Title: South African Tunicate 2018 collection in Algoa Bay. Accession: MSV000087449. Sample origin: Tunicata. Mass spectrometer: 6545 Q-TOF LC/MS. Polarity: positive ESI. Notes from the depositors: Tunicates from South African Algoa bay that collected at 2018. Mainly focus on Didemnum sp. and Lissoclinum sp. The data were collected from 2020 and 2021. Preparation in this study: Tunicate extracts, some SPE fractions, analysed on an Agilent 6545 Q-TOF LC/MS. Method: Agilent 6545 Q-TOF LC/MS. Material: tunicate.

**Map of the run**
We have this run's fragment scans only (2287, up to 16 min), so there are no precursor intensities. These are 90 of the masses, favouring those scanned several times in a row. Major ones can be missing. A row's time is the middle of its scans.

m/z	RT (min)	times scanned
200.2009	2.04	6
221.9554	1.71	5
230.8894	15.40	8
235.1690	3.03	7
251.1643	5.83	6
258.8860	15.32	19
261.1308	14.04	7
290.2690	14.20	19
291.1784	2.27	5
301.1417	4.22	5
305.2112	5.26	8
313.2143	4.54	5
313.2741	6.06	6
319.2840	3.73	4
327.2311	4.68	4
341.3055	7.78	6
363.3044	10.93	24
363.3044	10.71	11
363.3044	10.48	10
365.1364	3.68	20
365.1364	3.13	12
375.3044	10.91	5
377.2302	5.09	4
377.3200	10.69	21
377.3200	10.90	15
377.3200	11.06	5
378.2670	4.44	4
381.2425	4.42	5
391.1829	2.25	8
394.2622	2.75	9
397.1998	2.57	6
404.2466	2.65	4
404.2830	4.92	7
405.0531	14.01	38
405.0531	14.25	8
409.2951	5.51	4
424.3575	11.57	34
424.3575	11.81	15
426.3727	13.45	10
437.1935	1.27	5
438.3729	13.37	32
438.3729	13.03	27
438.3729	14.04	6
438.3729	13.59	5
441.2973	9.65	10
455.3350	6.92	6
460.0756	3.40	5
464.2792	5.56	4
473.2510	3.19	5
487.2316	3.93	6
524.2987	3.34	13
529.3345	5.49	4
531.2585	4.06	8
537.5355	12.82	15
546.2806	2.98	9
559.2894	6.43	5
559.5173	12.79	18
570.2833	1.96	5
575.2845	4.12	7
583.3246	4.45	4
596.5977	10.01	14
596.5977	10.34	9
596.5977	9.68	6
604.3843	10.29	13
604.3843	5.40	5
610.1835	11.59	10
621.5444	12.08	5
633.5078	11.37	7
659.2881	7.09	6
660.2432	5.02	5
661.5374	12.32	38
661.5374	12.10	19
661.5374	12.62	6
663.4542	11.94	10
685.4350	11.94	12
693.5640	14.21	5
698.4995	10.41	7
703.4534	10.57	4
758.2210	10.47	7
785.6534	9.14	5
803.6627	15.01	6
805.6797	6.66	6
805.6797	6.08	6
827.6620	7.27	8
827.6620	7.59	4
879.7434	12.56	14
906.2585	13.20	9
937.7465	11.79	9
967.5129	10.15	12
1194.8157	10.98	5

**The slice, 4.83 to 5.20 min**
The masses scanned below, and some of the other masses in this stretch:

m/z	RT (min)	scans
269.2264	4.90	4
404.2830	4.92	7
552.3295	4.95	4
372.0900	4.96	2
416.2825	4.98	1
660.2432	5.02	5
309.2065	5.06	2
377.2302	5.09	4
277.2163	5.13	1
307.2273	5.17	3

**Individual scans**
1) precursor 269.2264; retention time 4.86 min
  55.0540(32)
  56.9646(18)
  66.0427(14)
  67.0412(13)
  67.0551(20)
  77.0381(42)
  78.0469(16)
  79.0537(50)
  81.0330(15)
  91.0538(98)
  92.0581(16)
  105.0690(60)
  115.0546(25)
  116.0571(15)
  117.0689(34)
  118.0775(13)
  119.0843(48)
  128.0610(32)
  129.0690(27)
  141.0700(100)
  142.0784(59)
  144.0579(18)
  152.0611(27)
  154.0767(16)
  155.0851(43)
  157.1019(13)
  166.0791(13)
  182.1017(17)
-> Ion formula C20H29+; adduct and structure open.
Assigned peaks: 55.0540 C4H7+; 67.0551 C5H7+; 77.0381 C6H5+; 78.0469 C6H6+•; 79.0537 C6H7+; 91.0538 C7H7+; 105.0690 C8H9+; 115.0546 C9H7+; 117.0689 C9H9+; 118.0775 C9H10+•; 129.0690 C10H9+; 141.0700 C11H9+; 142.0784 C11H10+•; 155.0851 C12H11+; 157.1019 C12H13+

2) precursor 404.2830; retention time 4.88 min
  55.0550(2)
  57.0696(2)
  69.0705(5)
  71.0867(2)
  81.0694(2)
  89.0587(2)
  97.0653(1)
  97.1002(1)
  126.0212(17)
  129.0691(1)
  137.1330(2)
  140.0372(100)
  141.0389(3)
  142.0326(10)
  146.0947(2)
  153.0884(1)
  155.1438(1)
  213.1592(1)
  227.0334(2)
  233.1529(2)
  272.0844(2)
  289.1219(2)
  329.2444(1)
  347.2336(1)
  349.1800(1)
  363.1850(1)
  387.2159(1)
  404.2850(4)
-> Ion C21H42NO4S+, likely [M+H]+ of C21H41NO4S; structure open. This scan alone may not settle the call.
Assigned peaks: 69.0705 C5H9+; 126.0212 C2H8NO3S+; 140.0372 C3H10NO3S+; 142.0326 C6H8NOS+; 404.2850 C21H42NO4S+ precursor

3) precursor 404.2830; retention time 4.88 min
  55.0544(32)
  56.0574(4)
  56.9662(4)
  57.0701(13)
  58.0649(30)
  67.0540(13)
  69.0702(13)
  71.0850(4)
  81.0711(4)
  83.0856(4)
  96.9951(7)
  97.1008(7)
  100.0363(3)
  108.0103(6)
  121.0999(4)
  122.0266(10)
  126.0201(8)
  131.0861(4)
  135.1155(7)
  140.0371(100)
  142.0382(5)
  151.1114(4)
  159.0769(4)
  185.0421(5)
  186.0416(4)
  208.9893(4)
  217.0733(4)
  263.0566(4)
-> Likely 2-[methyl-[(Z)-octadec-9-enoyl]amino]ethanesulfonic acid, CCCCCCCCC=CCCCCCCCC(=O)N(C)CCS(=O)(=O)O or a close isomer (C21H41NO4S, [M+H]+).
Assigned peaks: 55.0544 C4H7+; 57.0701 C4H9+; 58.0649 C3H8N+; 67.0540 C5H7+; 69.0702 C5H9+; 71.0850 C5H11+; 83.0856 C6H11+; 96.9951 CH5O3S+; 97.1008 C7H13+; 122.0266 C3H8NO2S+; 140.0371 C3H10NO3S+

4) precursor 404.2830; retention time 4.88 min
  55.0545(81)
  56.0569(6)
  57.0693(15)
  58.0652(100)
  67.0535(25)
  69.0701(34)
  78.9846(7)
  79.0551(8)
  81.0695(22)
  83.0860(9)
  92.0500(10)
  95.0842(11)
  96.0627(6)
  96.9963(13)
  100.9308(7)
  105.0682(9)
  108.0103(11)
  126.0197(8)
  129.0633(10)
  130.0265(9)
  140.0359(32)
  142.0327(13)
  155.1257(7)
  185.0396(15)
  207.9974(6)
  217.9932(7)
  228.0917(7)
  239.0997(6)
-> Ion C21H42NO4S+, likely [M+H]+ of C21H41NO4S; structure open.
Assigned peaks: 55.0545 C4H7+; 57.0693 C4H9+; 58.0652 C3H8N+; 67.0535 C5H7+; 69.0701 C5H9+; 78.9846 CH3O2S+; 79.0551 C6H7+; 81.0695 C6H9+; 83.0860 C6H11+; 92.0500 C6H6N+; 96.9963 CH5O3S+; 142.0327 C6H8NOS+
Possible structures for C21H41NO4S [M+H]+ (probability): 2-[methyl-[(Z)-octadec-9-enoyl]amino]ethanesulfonic acid, CCCCCCCCC=CCCCCCCCC(=O)N(C)CCS(=O)(=O)O 38%; not listed 62%

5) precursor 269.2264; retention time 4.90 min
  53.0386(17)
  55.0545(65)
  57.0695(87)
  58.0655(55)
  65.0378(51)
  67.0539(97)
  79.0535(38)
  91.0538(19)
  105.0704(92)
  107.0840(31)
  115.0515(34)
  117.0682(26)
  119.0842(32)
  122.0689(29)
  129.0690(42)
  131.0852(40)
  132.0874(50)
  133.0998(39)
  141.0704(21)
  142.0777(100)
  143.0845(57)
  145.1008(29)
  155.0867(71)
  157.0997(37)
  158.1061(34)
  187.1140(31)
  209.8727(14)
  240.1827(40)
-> Ion formula C20H29+; adduct and structure open.
Assigned peaks: 53.0386 C4H5+; 55.0545 C4H7+; 57.0695 C4H9+; 65.0378 C5H5+; 67.0539 C5H7+; 79.0535 C6H7+; 91.0538 C7H7+; 105.0704 C8H9+; 129.0690 C10H9+; 131.0852 C10H11+; 141.0704 C11H9+; 142.0777 C11H10+•; 143.0845 C11H11+; 145.1008 C11H13+

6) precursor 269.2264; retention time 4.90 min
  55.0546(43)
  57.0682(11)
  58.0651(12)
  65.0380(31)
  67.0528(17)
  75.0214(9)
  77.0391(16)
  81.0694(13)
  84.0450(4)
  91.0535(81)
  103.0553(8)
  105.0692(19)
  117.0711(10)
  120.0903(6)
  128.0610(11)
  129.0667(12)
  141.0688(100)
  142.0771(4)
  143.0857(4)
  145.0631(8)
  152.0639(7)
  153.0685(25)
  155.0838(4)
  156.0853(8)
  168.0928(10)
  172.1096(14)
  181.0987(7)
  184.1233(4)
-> Best ion formula, uncertain: C20H29+.
Assigned peaks: 55.0546 C4H7+; 65.0380 C5H5+; 77.0391 C6H5+; 81.0694 C6H9+; 91.0535 C7H7+; 105.0692 C8H9+; 128.0610 C10H8+•; 141.0688 C11H9+; 143.0857 C11H11+

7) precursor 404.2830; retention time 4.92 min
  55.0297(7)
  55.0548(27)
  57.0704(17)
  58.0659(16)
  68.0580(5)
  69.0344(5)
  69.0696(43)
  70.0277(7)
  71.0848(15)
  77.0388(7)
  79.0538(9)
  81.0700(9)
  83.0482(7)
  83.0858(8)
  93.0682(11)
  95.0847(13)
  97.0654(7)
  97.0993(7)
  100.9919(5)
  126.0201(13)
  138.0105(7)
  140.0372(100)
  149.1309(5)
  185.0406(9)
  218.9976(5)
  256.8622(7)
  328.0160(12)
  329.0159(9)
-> Ion C21H42NO4S+, likely [M+H]+ of C21H41NO4S; structure open. Class: Fatty Acyls.
Assigned peaks: 55.0548 C4H7+; 57.0704 C4H9+; 58.0659 C3H8N+; 69.0344 C4H5O+; 69.0696 C5H9+; 71.0848 C5H11+; 77.0388 C6H5+; 79.0538 C6H7+; 81.0700 C6H9+; 83.0482 C5H7O+; 83.0858 C6H11+; 95.0847 C7H11+; 97.0654 C6H9O+; 140.0372 C3H10NO3S+
Possible structures for C21H41NO4S [M+H]+ (probability): 2-[methyl-[(Z)-octadec-9-enoyl]amino]ethanesulfonic acid, CCCCCCCCC=CCCCCCCCC(=O)N(C)CCS(=O)(=O)O 38%; not listed 62%

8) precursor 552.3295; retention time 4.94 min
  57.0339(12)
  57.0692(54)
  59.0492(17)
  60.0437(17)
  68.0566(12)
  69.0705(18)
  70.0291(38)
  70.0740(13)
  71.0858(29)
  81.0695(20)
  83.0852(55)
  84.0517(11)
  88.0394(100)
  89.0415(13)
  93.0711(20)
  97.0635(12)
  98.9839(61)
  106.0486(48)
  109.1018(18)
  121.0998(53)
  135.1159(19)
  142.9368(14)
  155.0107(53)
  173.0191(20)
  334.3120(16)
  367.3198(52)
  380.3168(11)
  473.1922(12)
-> Tentatively the lipid LPS 20:1 (C26H50NO9P, [M+H]+). This scan alone may not settle the call.
Assigned peaks: 57.0339 C3H5O+; 57.0692 C4H9+; 59.0492 C3H7O+; 60.0437 C2H6NO+; 69.0705 C5H9+; 70.0291 C3H4NO+; 71.0858 C5H11+; 81.0695 C6H9+; 83.0852 C6H11+; 88.0394 C3H6NO2+; 98.9839 H4O4P+; 109.1018 C8H13+; 135.1159 C10H15+; 155.0107 C3H8O5P+; 334.3120 C22H40NO+; 367.3198 C23H43O3+; 380.3168 C23H42NO3+

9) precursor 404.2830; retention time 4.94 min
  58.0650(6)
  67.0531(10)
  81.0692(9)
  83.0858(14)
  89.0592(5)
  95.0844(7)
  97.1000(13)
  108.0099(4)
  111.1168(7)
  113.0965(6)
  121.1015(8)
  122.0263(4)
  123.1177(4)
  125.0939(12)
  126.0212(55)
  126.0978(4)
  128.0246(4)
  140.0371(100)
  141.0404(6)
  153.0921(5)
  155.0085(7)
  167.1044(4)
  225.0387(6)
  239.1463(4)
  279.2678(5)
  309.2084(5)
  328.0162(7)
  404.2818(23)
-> Ion C21H42NO4S+, likely [M+H]+ of C21H41NO4S; structure open.
Assigned peaks: 58.0650 C3H8N+; 81.0692 C6H9+; 83.0858 C6H11+; 111.1168 C8H15+; 113.0965 C7H13O+; 121.1015 C9H13+; 122.0263 C3H8NO2S+; 123.1177 C9H15+; 126.0212 C2H8NO3S+; 140.0371 C3H10NO3S+; 279.2678 C19H35O+; 309.2084 C15H33O4S+ (C6H9N lost); 404.2818 C21H42NO4S+ precursor

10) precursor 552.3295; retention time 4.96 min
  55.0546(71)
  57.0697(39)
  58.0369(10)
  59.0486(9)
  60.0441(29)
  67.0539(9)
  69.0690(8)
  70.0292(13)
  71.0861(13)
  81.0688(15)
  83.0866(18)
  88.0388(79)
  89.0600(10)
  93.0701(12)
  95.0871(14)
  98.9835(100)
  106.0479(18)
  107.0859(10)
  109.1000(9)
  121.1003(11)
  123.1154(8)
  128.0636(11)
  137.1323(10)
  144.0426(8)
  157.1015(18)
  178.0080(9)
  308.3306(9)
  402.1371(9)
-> Tentatively the lipid LPS 20:1 (C26H50NO9P, [M+H]+). This scan alone may not settle the call.
Assigned peaks: 55.0546 C4H7+; 57.0697 C4H9+; 59.0486 C3H7O+; 60.0441 C2H6NO+; 67.0539 C5H7+; 69.0690 C5H9+; 70.0292 C3H4NO+; 71.0861 C5H11+; 88.0388 C3H6NO2+; 89.0600 C4H9O2+; 93.0701 C7H9+; 98.9835 H4O4P+; 107.0859 C8H11+; 121.1003 C9H13+; 137.1323 C10H17+; 144.0426 C2H11NO4P+; 157.1015 C12H13+; 308.3306 C21H42N+

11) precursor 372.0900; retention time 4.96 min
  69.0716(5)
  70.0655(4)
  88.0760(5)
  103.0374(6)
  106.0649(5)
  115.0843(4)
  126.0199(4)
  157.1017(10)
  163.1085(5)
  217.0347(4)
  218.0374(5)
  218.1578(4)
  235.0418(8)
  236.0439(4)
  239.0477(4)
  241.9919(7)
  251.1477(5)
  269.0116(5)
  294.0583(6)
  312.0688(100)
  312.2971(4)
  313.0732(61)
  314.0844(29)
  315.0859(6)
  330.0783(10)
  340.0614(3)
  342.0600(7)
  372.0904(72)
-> Mass differences fit C2H4O2 to 312.0688. Low-mass fragments fit 157.1017 C12H13+.

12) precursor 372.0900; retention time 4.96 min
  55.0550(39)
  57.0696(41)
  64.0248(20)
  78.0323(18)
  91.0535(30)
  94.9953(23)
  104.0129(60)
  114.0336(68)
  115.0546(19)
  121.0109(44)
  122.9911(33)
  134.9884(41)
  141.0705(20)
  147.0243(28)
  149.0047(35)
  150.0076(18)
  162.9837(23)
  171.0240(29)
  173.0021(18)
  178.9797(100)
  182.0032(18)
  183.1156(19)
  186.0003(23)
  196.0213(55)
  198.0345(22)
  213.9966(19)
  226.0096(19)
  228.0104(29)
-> Low-mass fragments fit 141.0705 C11H9+, 115.0546 C9H7+, 91.0535 C7H7+, 57.0696 C4H9+, 55.0550 C4H7+.

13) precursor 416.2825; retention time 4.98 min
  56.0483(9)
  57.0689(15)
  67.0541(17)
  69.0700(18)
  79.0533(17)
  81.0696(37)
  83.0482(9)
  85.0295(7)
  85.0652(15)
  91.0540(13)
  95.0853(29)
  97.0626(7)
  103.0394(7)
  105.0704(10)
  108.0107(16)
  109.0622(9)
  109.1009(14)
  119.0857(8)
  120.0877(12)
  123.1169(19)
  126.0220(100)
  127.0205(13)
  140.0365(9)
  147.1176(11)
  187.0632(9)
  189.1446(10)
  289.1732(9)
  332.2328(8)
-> Tentatively the lipid FA 20:2 amide of taurine (C22H41NO4S, [M+H]+).
Assigned peaks: 57.0689 C4H9+; 67.0541 C5H7+; 69.0700 C5H9+; 79.0533 C6H7+; 81.0696 C6H9+; 83.0482 C5H7O+; 85.0652 C5H9O+; 91.0540 C7H7+; 95.0853 C7H11+; 103.0394 C4H7O3+; 105.0704 C8H9+; 108.0107 C2H6NO2S+; 109.1009 C8H13+; 119.0857 C9H11+; 123.1169 C9H15+; 126.0220 C2H8NO3S+; 127.0205 C6H7OS+; 140.0365 C3H10NO3S+; 147.1176 C11H15+

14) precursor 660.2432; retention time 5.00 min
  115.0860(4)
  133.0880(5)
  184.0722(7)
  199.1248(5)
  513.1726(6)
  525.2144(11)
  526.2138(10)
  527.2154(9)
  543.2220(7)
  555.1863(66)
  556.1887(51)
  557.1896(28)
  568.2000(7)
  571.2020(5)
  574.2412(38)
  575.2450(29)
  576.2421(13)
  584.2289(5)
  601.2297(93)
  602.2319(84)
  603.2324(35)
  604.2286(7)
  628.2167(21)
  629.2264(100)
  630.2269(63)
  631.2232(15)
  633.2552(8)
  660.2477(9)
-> Mass differences fit CH4O to 628.2167, C3H2O3 to 574.2412.

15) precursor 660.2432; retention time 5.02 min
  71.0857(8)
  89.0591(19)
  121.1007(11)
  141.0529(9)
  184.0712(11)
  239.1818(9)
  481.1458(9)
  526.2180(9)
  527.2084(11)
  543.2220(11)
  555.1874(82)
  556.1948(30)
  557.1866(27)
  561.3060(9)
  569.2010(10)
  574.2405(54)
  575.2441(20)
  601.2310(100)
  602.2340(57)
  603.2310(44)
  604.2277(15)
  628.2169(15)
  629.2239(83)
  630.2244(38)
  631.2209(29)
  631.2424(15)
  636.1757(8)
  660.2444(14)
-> Mass differences fit CH4O to 628.2169, C3H2O3 to 574.2405. Low-mass fragments fit 121.1007 C9H13+, 89.0591 C4H9O2+, 71.0857 C5H11+.

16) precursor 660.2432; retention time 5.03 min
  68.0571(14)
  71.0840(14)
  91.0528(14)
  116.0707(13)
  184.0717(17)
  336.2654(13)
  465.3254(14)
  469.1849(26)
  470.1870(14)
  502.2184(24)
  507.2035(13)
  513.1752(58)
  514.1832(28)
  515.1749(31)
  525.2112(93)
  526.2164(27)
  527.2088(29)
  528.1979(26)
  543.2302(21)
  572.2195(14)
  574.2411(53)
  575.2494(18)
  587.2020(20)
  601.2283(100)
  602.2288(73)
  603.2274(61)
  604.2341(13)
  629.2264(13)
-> Mass differences fit C3H2O3 to 574.2411, C6H10O4 to 514.1832. Low-mass fragments fit 116.0707 C5H10NO2+.

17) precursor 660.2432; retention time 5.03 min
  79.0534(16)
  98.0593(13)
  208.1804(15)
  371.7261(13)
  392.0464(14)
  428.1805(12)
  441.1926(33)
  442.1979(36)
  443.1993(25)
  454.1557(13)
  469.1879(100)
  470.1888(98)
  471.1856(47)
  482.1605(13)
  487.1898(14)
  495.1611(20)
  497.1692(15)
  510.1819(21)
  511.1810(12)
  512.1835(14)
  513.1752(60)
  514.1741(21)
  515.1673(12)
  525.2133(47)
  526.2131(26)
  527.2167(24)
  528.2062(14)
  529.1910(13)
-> Low-mass fragments fit 79.0534 C6H7+.

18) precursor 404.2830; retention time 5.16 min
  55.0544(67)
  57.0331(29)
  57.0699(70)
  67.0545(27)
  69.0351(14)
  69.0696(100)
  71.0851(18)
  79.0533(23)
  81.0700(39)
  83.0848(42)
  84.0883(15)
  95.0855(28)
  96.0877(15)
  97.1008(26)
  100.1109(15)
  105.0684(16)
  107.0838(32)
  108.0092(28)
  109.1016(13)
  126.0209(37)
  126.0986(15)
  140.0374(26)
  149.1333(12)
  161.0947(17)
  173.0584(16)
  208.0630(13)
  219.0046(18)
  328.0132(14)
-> Tentatively the lipid FA 19:1 amide of taurine (C21H41NO4S, [M+H]+).
Assigned peaks: 55.0544 C4H7+; 57.0331 C3H5O+; 57.0699 C4H9+; 67.0545 C5H7+; 69.0696 C5H9+; 71.0851 C5H11+; 79.0533 C6H7+; 81.0700 C6H9+; 83.0848 C6H11+; 95.0855 C7H11+; 97.1008 C7H13+; 109.1016 C8H13+; 126.0209 C2H8NO3S+; 140.0374 C3H10NO3S+; 149.1333 C11H17+; 208.0630 C7H14NO4S+

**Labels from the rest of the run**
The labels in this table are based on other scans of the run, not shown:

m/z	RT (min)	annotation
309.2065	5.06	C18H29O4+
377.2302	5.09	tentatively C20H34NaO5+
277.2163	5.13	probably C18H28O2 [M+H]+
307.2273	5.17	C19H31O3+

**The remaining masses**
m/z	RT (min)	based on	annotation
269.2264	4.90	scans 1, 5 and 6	C20H29+
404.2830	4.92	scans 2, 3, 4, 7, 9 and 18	likely 2-[methyl-[(Z)-octadec-9-enoyl]amino]ethanesulfonic acid or an isomer, C21H41NO4S [M+H]+, usually a lab contaminant
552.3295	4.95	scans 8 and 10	tentatively LPS 20:1, C26H50NO9P [M+H]+
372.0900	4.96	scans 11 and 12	unlabelled
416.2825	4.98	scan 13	tentatively FA 20:2 amide of taurine, C22H41NO4S [M+H]+
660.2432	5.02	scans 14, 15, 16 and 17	unlabelled